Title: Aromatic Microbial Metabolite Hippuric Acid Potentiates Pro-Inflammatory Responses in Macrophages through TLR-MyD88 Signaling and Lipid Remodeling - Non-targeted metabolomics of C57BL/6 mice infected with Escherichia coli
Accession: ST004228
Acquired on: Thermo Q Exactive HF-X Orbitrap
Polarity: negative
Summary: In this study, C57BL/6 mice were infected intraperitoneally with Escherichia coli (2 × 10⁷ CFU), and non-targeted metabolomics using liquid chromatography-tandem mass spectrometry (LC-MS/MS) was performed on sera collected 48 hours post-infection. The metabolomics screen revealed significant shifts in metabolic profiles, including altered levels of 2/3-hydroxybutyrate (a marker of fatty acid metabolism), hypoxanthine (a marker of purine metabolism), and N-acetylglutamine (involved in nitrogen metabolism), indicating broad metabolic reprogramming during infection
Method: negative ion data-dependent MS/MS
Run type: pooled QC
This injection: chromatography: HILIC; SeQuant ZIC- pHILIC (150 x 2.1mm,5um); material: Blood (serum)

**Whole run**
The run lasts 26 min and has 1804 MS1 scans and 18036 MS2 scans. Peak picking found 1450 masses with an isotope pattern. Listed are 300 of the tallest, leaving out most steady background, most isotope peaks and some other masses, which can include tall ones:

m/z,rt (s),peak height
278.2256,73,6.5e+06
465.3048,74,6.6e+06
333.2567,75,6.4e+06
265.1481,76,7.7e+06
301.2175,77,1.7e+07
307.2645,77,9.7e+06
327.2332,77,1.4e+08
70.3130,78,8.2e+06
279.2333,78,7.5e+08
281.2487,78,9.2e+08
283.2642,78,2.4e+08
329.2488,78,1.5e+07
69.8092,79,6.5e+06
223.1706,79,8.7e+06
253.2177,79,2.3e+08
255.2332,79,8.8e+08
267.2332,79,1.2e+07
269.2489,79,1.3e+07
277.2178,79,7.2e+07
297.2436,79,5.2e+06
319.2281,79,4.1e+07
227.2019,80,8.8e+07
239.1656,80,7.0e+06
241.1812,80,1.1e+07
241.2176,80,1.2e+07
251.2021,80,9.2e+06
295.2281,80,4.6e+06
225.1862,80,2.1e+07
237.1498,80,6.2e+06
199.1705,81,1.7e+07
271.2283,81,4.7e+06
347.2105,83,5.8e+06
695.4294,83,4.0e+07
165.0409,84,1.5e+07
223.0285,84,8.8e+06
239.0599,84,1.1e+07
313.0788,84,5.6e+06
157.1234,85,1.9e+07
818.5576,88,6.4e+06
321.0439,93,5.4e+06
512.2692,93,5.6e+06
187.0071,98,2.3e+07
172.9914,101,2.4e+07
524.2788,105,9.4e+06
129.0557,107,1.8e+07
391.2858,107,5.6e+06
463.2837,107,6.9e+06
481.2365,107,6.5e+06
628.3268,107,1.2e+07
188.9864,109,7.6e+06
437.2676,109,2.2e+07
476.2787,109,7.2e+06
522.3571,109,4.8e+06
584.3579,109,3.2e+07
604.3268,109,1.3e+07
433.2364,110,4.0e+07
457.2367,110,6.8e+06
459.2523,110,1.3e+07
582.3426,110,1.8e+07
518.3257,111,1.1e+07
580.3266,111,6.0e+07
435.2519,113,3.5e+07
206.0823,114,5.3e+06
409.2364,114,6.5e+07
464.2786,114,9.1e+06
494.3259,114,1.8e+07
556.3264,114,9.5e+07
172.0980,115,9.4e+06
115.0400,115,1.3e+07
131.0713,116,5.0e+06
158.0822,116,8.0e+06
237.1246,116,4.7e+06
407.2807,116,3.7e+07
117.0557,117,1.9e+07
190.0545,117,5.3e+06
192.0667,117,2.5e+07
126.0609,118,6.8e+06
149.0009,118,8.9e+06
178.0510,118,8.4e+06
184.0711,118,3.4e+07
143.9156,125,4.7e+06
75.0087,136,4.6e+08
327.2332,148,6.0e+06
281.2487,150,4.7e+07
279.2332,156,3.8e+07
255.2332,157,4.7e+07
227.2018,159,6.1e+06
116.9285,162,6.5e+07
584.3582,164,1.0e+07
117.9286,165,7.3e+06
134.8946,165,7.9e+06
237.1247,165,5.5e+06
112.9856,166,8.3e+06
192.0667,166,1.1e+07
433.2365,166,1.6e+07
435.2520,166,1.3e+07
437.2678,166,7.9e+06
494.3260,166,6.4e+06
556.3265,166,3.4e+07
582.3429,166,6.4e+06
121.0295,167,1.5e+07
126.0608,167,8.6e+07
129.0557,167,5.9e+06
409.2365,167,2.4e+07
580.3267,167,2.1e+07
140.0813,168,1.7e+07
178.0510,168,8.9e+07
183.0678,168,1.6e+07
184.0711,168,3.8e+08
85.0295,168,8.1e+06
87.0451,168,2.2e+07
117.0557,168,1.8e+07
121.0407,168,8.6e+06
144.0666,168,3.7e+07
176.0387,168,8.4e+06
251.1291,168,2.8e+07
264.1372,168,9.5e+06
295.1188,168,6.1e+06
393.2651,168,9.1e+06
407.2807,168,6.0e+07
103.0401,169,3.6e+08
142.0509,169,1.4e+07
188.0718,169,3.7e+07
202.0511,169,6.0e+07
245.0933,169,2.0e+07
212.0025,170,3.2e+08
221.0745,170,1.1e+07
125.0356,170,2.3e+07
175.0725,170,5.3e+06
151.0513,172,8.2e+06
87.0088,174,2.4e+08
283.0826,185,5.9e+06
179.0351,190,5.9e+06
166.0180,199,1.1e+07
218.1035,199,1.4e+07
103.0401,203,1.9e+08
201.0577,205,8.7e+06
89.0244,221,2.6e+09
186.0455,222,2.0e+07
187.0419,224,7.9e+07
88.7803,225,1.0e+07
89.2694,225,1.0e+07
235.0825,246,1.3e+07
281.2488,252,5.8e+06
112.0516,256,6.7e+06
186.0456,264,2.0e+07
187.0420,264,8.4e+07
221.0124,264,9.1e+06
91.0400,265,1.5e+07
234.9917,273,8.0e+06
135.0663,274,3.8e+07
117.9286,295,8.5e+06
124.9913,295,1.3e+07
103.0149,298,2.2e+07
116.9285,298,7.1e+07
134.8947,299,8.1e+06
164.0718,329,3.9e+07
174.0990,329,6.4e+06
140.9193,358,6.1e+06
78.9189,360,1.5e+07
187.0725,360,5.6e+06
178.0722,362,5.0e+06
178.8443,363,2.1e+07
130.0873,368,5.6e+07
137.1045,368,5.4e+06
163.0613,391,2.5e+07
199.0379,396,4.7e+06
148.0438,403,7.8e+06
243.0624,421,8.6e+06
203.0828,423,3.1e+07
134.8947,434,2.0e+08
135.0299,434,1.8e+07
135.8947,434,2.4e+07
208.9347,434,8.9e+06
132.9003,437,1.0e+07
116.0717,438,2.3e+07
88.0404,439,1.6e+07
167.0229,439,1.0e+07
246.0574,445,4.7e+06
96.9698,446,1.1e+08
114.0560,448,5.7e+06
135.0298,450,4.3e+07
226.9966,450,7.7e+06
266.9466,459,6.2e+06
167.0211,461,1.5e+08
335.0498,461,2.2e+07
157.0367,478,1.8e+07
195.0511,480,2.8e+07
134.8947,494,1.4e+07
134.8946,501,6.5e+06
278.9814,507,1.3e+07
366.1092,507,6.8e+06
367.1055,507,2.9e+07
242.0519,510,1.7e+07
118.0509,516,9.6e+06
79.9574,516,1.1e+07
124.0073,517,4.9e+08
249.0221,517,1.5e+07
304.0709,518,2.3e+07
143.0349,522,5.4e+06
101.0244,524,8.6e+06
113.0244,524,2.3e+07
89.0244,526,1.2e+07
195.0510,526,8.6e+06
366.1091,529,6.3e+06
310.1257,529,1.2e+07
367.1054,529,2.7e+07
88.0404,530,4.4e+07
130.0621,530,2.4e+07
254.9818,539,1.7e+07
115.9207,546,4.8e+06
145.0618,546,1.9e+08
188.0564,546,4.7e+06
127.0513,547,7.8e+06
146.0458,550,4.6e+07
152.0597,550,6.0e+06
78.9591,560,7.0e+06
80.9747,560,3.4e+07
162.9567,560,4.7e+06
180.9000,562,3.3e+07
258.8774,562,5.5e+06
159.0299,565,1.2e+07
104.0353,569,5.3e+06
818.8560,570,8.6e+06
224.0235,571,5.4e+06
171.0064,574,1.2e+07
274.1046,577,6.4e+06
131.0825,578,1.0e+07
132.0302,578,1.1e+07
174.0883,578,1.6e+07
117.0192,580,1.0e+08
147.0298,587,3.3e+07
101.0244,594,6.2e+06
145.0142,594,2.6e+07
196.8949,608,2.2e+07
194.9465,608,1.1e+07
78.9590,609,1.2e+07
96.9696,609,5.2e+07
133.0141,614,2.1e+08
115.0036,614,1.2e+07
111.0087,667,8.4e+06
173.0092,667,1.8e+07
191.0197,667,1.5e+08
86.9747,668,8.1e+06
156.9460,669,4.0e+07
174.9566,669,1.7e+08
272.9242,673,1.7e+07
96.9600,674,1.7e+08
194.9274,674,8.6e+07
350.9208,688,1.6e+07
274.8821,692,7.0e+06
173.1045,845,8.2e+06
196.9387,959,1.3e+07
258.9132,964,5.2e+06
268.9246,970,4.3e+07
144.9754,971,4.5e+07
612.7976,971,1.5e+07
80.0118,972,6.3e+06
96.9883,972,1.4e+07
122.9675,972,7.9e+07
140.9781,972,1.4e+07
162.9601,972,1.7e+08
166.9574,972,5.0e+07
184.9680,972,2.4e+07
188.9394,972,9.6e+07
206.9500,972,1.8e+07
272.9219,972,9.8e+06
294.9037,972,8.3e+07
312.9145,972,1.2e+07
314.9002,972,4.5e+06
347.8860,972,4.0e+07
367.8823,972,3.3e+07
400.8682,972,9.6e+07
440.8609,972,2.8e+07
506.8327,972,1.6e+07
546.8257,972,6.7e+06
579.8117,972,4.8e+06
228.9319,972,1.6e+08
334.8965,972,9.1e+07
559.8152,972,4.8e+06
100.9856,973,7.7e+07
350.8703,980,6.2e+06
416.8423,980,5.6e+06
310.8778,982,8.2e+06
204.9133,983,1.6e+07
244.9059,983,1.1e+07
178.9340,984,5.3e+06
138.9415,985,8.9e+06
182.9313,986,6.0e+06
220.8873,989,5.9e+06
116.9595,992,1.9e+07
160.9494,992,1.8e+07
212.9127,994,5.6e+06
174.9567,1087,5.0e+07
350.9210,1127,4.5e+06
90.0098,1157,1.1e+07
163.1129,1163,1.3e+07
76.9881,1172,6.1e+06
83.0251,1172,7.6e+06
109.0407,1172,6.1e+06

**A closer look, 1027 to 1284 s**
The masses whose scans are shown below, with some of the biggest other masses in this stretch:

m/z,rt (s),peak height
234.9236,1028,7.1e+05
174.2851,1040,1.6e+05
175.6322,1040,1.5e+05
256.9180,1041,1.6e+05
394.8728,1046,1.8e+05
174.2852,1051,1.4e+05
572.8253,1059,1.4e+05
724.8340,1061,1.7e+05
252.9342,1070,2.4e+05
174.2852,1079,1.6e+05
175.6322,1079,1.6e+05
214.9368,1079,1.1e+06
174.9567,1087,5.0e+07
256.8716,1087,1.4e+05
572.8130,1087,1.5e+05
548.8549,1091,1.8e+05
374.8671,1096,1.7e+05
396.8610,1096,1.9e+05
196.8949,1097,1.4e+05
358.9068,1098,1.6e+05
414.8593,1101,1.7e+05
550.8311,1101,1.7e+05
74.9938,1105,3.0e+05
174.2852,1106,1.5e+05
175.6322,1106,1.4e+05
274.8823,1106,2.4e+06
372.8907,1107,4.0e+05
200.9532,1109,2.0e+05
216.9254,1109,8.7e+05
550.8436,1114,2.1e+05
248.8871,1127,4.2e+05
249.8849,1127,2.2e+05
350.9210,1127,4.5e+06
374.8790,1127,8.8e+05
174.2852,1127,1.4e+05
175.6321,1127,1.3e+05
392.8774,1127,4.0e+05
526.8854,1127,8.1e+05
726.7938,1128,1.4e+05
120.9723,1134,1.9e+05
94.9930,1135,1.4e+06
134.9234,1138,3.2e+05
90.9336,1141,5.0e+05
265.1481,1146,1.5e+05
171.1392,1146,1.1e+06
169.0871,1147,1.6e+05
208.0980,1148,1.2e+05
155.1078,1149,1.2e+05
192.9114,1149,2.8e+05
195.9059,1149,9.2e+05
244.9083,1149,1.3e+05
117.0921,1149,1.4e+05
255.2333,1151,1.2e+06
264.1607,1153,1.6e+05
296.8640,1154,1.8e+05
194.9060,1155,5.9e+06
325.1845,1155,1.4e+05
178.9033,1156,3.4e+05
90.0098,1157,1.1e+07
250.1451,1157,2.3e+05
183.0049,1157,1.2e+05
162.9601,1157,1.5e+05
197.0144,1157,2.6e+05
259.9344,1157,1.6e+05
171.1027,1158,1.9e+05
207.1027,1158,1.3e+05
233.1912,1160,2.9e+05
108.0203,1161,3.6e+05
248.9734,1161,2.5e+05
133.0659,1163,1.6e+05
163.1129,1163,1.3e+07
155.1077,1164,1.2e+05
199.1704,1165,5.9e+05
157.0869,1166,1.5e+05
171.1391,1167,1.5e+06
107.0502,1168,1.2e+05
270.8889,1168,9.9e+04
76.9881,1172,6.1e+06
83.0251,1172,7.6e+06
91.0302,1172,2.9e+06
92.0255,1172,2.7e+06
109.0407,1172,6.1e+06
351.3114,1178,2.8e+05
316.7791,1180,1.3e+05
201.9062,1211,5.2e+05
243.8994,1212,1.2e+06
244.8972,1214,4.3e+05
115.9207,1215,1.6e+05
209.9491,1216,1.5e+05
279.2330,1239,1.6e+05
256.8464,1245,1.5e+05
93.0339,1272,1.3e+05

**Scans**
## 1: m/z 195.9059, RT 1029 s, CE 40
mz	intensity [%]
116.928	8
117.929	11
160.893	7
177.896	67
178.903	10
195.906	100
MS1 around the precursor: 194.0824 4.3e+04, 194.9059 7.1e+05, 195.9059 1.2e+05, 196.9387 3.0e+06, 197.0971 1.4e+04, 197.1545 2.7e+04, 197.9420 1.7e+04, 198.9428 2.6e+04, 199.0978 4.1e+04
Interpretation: Likely inorganic or metal-containing ion. Confidence 0.80.

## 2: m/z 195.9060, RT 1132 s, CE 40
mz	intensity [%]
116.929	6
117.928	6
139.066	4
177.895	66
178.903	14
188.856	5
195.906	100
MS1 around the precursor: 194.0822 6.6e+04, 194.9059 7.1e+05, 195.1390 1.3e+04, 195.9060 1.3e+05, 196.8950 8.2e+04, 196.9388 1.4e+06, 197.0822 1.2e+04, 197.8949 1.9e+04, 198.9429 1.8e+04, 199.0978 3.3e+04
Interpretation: Likely inorganic or metal-containing ion. Confidence 0.80.

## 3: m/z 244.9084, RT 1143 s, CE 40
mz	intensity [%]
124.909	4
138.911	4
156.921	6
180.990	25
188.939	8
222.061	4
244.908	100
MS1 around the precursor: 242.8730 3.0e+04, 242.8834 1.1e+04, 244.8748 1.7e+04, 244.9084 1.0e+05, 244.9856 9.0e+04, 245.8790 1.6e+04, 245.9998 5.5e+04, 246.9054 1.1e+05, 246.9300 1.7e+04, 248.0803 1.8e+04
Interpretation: Reads as copper adduct ion (CuC6H2N2O3S-). Confidence 0.55. The spectrum may be mixed.

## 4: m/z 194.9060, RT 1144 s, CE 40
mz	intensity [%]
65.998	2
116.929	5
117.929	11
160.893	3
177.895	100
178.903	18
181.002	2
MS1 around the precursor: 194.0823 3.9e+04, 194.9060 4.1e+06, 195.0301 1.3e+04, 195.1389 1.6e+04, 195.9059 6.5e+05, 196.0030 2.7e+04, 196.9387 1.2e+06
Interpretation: Likely inorganic or metal-containing ion. Confidence 0.80.

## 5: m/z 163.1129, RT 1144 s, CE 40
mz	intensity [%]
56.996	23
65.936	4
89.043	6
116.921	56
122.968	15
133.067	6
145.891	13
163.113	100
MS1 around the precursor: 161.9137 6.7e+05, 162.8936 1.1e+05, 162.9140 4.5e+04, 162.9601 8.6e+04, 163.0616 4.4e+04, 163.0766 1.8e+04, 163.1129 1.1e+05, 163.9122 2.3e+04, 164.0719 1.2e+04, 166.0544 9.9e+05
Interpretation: Likely formula C11H16O ([M-H]-, ion C11H15O-). The spectrum may be mixed.

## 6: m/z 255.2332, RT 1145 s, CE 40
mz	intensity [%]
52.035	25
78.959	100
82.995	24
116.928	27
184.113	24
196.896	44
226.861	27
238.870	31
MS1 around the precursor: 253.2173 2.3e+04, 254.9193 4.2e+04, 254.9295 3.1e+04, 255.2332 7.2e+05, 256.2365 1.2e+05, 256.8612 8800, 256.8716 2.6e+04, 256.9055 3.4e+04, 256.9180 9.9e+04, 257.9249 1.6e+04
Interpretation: Best ion formula, uncertain: C16H31O2-. Some main peaks are unassigned, so the spectrum may be mixed.

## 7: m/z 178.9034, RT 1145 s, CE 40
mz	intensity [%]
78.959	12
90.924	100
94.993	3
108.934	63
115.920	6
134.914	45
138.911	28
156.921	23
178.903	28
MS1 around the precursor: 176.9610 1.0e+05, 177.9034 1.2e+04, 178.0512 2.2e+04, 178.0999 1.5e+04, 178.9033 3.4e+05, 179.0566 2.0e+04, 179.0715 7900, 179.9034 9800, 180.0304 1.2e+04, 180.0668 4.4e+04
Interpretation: Likely inorganic or metal-containing ion. Confidence 0.80.

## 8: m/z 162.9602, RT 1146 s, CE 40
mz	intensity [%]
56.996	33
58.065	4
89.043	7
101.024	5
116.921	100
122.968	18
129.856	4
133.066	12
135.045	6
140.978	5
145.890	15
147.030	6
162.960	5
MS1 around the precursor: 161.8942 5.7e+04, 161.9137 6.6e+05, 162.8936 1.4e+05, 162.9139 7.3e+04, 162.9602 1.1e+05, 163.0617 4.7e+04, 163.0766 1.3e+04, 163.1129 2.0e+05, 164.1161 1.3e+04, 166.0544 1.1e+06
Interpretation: Not annotated. The spectrum may be mixed.

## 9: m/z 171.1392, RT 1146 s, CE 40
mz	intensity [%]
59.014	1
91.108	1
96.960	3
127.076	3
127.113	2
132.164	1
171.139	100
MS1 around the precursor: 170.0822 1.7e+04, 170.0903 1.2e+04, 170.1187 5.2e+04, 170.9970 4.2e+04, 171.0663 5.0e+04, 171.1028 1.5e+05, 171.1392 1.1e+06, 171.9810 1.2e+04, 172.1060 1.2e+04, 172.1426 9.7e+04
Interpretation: Likely formula C10H20O2 ([M-H]-, ion C10H19O2-). Confidence 0.97.
Peak assignments:
171.139 precursor
127.113 C8H15O-
127.076 C7H11O2-
59.014 C2H3O2-

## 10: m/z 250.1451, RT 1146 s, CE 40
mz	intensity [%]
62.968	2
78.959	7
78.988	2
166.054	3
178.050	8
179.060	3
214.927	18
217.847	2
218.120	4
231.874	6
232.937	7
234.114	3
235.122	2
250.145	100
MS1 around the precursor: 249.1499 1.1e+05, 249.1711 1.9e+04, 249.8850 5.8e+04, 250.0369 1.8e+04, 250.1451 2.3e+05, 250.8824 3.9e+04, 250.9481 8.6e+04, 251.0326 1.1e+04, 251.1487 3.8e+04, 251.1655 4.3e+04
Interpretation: Best ion formula, uncertain: C14H20NO3-. This spectrum alone may not be enough to confirm it.

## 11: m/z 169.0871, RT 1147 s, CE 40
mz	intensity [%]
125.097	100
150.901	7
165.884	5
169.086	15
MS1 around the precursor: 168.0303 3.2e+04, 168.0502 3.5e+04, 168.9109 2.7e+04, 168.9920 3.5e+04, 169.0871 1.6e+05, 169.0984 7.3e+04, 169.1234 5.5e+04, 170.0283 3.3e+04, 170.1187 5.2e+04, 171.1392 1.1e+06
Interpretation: Likely formula C9H14O3 ([M-H]-, ion C9H13O3-). Confidence 0.90. The spectrum may be mixed.
Peak assignments:
169.086 precursor
125.097 C8H13O-

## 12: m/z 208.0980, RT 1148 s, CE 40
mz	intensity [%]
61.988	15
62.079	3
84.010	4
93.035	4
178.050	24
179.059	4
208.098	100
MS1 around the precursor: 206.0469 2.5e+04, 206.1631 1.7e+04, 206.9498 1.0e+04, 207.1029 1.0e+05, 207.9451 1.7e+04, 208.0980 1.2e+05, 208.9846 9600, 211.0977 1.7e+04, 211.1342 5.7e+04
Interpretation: Composition C11H14NO3-; not identified further. Confidence 0.99.
Peak assignments:
208.098 precursor
179.059 C9H9NO3-•
178.050 C9H8NO3-
93.035 C6H5O-
84.010 C3H2NO2-

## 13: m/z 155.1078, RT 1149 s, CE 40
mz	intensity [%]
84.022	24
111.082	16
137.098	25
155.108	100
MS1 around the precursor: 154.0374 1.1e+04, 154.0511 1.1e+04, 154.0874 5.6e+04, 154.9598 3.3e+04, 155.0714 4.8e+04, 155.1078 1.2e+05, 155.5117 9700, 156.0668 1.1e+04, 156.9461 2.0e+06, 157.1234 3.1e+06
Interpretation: Likely formula C9H16O2 ([M-H]-, ion C9H15O2-). Confidence 1.00.
Peak assignments:
155.108 precursor
137.098 C9H13O-
111.082 C7H11O-

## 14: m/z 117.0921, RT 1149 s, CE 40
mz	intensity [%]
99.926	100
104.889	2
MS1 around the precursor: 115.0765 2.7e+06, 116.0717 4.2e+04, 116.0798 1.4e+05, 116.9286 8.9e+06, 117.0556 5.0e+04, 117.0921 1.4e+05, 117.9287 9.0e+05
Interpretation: Best ion formula, uncertain: C6H13O2-. The spectrum may be mixed.

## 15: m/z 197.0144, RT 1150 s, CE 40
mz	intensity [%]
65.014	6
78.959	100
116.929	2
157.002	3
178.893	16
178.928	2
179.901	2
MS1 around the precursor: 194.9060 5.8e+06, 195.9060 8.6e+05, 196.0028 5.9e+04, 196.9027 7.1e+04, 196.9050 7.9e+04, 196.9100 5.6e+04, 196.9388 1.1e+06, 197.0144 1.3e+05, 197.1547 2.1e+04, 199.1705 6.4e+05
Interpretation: Likely inorganic or metal-containing ion. Confidence 0.65. The spectrum may be mixed.

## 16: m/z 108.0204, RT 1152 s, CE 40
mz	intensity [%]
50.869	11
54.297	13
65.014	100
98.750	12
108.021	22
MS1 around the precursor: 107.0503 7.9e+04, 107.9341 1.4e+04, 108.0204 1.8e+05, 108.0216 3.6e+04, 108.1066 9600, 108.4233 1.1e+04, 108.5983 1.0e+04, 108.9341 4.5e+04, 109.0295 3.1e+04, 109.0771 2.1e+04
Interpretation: Likely formula C4H3N3O ([M-H]-, ion C4H2N3O-). This scan alone may not settle the call. Confidence 0.86.
Peak assignments:
108.021 precursor
65.014 C3HN2-

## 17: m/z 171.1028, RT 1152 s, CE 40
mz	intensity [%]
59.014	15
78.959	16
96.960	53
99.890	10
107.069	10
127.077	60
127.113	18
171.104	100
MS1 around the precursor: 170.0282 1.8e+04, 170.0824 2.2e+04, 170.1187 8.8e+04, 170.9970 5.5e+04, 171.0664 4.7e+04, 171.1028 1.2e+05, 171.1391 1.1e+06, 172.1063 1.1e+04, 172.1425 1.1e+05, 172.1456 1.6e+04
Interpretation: Composition C9H15O3-; not identified further. Confidence 0.99.
Peak assignments:
171.104 precursor
127.113 C8H15O-
127.077 C7H11O2-
59.014 C2H3O2-

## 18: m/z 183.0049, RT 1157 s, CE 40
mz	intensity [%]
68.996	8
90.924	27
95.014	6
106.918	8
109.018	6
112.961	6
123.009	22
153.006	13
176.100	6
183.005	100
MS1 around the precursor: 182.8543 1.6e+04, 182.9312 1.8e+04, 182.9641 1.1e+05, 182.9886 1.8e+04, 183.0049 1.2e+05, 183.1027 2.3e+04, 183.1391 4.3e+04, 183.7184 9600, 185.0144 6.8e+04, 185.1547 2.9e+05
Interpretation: Likely formula C6H4N2O5 ([M-H]-, ion C6H3N2O5-). The spectrum may be mixed.

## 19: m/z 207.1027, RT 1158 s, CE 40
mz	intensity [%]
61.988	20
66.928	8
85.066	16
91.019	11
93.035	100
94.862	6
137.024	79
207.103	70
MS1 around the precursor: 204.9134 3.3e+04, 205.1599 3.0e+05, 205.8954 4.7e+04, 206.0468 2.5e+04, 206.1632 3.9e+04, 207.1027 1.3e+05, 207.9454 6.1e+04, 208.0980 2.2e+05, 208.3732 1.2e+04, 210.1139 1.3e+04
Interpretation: Composition C12H15O3-; not identified further. Confidence 1.00.
Peak assignments:
207.103 precursor
137.024 C7H5O3-
93.035 C6H5O-
85.066 C5H9O-

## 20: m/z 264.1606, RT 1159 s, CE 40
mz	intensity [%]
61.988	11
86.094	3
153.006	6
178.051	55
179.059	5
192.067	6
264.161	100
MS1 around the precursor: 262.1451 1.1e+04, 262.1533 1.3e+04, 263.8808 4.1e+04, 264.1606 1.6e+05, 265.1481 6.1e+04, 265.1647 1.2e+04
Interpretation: Composition C15H22NO3-; not identified further. Confidence 0.99.
Peak assignments:
264.161 precursor
192.067 C10H10NO3-
178.051 C9H8NO3-

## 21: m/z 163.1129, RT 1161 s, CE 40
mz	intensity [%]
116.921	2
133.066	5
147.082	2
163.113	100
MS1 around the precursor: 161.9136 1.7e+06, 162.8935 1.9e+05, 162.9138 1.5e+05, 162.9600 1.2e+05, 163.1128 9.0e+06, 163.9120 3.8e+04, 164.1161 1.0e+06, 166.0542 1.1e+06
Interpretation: Likely formula C11H16O ([M-H]-, ion C11H15O-). Confidence 0.99.
Possible structures for C11H16O [M-H]- (probability):
4-tert-Amylphenol, CCC(C)(C)c1ccc(O)cc1 16%
3-butan-2-yl-4-methylphenol, CCC(C)c1cc(O)ccc1C 4%
4-butan-2-yl-2-methylphenol, CCC(C)c1ccc(O)c(C)c1 3%
4-butan-2-yl-3-methylphenol, CCC(C)c1ccc(O)cc1C 3%
other 74%
Peak assignments:
163.113 precursor
147.082 C10H11O-
133.066 C9H9O-

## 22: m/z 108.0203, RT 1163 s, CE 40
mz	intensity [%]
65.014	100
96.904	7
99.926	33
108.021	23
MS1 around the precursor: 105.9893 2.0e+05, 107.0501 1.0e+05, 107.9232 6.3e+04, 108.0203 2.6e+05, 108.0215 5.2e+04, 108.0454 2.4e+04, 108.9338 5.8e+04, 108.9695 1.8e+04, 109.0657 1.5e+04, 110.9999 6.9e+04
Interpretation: Likely formula C4H3N3O ([M-H]-, ion C4H2N3O-). Confidence 0.92.
Peak assignments:
108.021 precursor
65.014 C3HN2-

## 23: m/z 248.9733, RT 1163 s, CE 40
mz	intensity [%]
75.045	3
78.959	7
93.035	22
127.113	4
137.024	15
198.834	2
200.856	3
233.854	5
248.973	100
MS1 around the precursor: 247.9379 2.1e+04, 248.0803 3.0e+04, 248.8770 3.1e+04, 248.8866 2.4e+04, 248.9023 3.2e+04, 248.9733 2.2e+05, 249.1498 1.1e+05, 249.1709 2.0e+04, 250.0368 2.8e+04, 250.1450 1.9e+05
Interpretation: Ranked ion formulas (unconfirmed): C9H7Cl2O4- 0.13. The spectrum may be mixed.

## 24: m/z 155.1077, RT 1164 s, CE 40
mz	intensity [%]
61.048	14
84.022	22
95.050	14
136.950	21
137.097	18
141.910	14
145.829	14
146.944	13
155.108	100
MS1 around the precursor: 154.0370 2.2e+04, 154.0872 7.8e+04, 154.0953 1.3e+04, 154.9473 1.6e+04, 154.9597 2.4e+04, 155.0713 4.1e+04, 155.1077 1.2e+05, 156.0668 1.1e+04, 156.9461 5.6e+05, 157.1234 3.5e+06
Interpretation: Likely formula C9H16O2 ([M-H]-, ion C9H15O2-).

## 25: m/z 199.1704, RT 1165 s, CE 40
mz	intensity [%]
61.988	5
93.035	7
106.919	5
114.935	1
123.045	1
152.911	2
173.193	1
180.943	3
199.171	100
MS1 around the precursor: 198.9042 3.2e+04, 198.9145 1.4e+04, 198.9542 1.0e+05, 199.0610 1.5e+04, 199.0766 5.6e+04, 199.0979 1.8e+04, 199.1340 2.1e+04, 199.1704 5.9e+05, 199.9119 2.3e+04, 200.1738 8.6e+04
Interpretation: Best ion formula, uncertain: C12H23O2-.

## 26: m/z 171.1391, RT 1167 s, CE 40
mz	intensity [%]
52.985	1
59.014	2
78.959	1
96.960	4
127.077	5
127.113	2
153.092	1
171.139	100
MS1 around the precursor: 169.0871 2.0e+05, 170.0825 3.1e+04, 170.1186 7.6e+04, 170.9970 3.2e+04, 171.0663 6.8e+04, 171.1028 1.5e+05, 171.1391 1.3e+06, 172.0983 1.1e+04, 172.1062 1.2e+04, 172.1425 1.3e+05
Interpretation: Likely formula C10H20O2 ([M-H]-, ion C10H19O2-). Confidence 0.98.
Peak assignments:
171.139 precursor
127.113 C8H15O-
127.077 C7H11O2-
59.014 C2H3O2-

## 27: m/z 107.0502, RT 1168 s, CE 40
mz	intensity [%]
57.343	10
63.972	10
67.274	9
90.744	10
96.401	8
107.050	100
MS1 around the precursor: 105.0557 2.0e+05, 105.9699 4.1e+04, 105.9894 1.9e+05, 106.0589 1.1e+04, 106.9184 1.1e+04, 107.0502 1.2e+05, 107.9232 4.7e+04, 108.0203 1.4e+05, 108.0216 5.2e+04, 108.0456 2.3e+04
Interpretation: Composition C7H7O-; not identified further. May be an in-source fragment.

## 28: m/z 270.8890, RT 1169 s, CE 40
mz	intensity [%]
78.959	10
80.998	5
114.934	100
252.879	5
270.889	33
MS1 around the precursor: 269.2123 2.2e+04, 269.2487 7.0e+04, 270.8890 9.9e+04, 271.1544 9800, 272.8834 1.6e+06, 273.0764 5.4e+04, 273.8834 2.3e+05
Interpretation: Likely inorganic or metal-containing ion. Confidence 0.80.

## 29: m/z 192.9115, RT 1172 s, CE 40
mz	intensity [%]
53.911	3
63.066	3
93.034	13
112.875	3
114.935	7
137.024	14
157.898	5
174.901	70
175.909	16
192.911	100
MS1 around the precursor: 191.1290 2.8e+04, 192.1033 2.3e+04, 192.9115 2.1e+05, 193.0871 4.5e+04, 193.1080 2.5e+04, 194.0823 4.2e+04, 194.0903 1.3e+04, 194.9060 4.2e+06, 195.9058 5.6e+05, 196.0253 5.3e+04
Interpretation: Likely inorganic or metal-containing ion. Confidence 0.80.

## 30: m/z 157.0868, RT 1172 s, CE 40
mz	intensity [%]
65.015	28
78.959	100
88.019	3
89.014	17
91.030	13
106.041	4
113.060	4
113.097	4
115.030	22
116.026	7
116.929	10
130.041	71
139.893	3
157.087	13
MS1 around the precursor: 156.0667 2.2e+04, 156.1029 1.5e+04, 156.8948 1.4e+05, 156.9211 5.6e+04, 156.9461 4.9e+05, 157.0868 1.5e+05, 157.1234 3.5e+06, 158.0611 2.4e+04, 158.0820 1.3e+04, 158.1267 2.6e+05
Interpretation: Best ion formula, uncertain: C8H13O3-. This scan alone may not settle the call. The spectrum may be mixed.

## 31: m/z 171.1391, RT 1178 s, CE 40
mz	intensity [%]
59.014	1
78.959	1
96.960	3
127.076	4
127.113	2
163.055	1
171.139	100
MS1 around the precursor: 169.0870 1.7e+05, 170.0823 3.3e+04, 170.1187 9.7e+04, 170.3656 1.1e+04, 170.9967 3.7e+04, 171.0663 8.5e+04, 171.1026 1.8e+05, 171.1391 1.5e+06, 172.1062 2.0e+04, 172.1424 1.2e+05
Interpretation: Likely formula C10H20O2 ([M-H]-, ion C10H19O2-). Confidence 0.97.
Peak assignments:
171.139 precursor
127.113 C8H15O-
127.076 C7H11O2-
59.014 C2H3O2-

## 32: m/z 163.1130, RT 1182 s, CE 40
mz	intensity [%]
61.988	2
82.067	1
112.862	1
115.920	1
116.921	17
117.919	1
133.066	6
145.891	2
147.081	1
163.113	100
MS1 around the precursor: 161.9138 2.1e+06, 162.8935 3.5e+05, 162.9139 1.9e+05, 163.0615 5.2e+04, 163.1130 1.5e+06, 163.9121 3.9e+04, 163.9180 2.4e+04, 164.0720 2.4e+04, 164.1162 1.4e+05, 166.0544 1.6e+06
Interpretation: Composition C11H15O-; not identified further.

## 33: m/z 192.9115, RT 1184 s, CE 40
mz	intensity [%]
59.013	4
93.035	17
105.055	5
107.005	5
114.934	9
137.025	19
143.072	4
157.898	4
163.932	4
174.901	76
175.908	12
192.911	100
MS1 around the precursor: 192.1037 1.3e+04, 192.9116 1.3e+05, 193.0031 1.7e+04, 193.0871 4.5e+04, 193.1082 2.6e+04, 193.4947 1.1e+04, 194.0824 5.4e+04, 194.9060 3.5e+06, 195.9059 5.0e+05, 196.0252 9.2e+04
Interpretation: Likely inorganic or metal-containing ion. Confidence 0.80.

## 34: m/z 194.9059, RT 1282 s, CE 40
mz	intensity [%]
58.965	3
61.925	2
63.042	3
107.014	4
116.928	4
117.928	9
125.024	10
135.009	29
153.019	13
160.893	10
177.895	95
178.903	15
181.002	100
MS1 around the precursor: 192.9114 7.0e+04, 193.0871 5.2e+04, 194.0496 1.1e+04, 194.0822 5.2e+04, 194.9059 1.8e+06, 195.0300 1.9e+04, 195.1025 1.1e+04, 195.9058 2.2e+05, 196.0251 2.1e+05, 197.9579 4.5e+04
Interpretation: Not annotated.

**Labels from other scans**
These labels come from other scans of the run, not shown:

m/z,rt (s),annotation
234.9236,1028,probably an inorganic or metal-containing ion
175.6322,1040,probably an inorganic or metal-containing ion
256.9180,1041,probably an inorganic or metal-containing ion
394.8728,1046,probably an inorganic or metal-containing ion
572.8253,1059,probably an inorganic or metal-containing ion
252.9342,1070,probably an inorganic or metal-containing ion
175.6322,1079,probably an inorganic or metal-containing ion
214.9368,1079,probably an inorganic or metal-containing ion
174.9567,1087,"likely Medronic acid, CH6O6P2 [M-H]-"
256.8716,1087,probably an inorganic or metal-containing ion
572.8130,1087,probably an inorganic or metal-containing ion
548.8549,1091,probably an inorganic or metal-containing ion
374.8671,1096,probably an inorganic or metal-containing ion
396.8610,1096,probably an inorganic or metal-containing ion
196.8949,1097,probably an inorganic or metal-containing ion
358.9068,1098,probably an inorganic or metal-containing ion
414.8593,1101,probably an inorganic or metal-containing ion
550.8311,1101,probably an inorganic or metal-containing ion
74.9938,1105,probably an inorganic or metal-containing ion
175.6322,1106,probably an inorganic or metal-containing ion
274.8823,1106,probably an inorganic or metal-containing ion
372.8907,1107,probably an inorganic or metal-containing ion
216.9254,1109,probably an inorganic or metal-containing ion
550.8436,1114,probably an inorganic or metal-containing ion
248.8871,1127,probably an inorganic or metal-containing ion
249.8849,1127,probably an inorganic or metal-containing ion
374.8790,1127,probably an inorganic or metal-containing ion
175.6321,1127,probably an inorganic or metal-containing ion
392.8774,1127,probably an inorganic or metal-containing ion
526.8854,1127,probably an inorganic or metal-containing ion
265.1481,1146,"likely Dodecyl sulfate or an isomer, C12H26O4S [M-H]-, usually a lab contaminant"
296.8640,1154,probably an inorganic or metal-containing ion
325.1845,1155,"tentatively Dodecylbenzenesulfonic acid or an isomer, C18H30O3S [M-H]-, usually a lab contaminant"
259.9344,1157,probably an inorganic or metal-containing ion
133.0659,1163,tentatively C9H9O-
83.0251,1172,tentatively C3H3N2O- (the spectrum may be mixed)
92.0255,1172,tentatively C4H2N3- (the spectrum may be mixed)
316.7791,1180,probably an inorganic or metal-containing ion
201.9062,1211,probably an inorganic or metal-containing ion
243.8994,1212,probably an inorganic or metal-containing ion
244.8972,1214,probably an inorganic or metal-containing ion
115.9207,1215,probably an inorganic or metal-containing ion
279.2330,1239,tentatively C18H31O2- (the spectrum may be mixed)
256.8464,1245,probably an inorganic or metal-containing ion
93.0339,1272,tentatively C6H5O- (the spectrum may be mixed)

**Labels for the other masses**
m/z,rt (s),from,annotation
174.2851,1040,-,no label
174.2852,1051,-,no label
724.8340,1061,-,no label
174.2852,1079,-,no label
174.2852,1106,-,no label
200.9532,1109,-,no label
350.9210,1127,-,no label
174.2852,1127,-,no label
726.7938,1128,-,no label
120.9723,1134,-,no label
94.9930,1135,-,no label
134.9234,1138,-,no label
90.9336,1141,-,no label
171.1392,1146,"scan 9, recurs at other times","probably C10H20O2 [M-H]- (perhaps background, or a peak's tail)"
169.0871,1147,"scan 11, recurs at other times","probably C9H14O3 [M-H]- (the spectrum may be mixed) (perhaps background, or a peak's tail)"
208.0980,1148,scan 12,C11H14NO3-
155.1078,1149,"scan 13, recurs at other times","probably C9H16O2 [M-H]- (perhaps background, or a peak's tail)"
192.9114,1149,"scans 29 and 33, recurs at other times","probably an inorganic or metal-containing ion (perhaps background, or a peak's tail)"
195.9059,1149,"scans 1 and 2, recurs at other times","probably an inorganic or metal-containing ion (perhaps background, or a peak's tail)"
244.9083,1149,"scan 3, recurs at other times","probably a copper adduct ion (perhaps background, or a peak's tail)"
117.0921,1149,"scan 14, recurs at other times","tentatively C6H13O2- (the spectrum may be mixed) (perhaps background, or a peak's tail)"
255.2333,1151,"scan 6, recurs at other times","tentatively C16H31O2- (the spectrum may be mixed) (perhaps background, or a peak's tail)"
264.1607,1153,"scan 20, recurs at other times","C15H22NO3- (perhaps background, or a peak's tail)"
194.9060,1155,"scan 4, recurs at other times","probably an inorganic or metal-containing ion (perhaps background, or a peak's tail)"
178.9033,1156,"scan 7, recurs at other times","probably an inorganic or metal-containing ion (perhaps background, or a peak's tail)"
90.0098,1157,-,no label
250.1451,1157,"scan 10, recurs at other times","tentatively C14H20NO3- (perhaps background, or a peak's tail)"
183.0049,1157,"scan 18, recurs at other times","probably C6H4N2O5 [M-H]- (the spectrum may be mixed) (perhaps background, or a peak's tail)"
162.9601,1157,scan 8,no label
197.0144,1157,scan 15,probably an inorganic or metal-containing ion
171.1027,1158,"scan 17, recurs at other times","C9H15O3- (perhaps background, or a peak's tail)"
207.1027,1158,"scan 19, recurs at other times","C12H15O3- (perhaps background, or a peak's tail)"
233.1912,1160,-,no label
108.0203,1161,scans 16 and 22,probably C4H3N3O [M-H]-
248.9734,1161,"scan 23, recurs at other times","no label (perhaps background, or a peak's tail)"
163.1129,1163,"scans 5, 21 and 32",probably C11H16O [M-H]- (the spectrum may be mixed)
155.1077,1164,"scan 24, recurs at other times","probably C9H16O2 [M-H]- (perhaps background, or a peak's tail)"
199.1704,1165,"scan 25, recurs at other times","tentatively C12H23O2- (perhaps background, or a peak's tail)"
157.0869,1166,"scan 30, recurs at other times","tentatively C8H13O3- (the spectrum may be mixed) (perhaps background, or a peak's tail)"
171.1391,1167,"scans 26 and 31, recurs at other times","probably C10H20O2 [M-H]- (perhaps background, or a peak's tail)"
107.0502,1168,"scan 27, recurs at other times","probably C7H7O- (perhaps background, or a peak's tail)"
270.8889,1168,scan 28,probably an inorganic or metal-containing ion
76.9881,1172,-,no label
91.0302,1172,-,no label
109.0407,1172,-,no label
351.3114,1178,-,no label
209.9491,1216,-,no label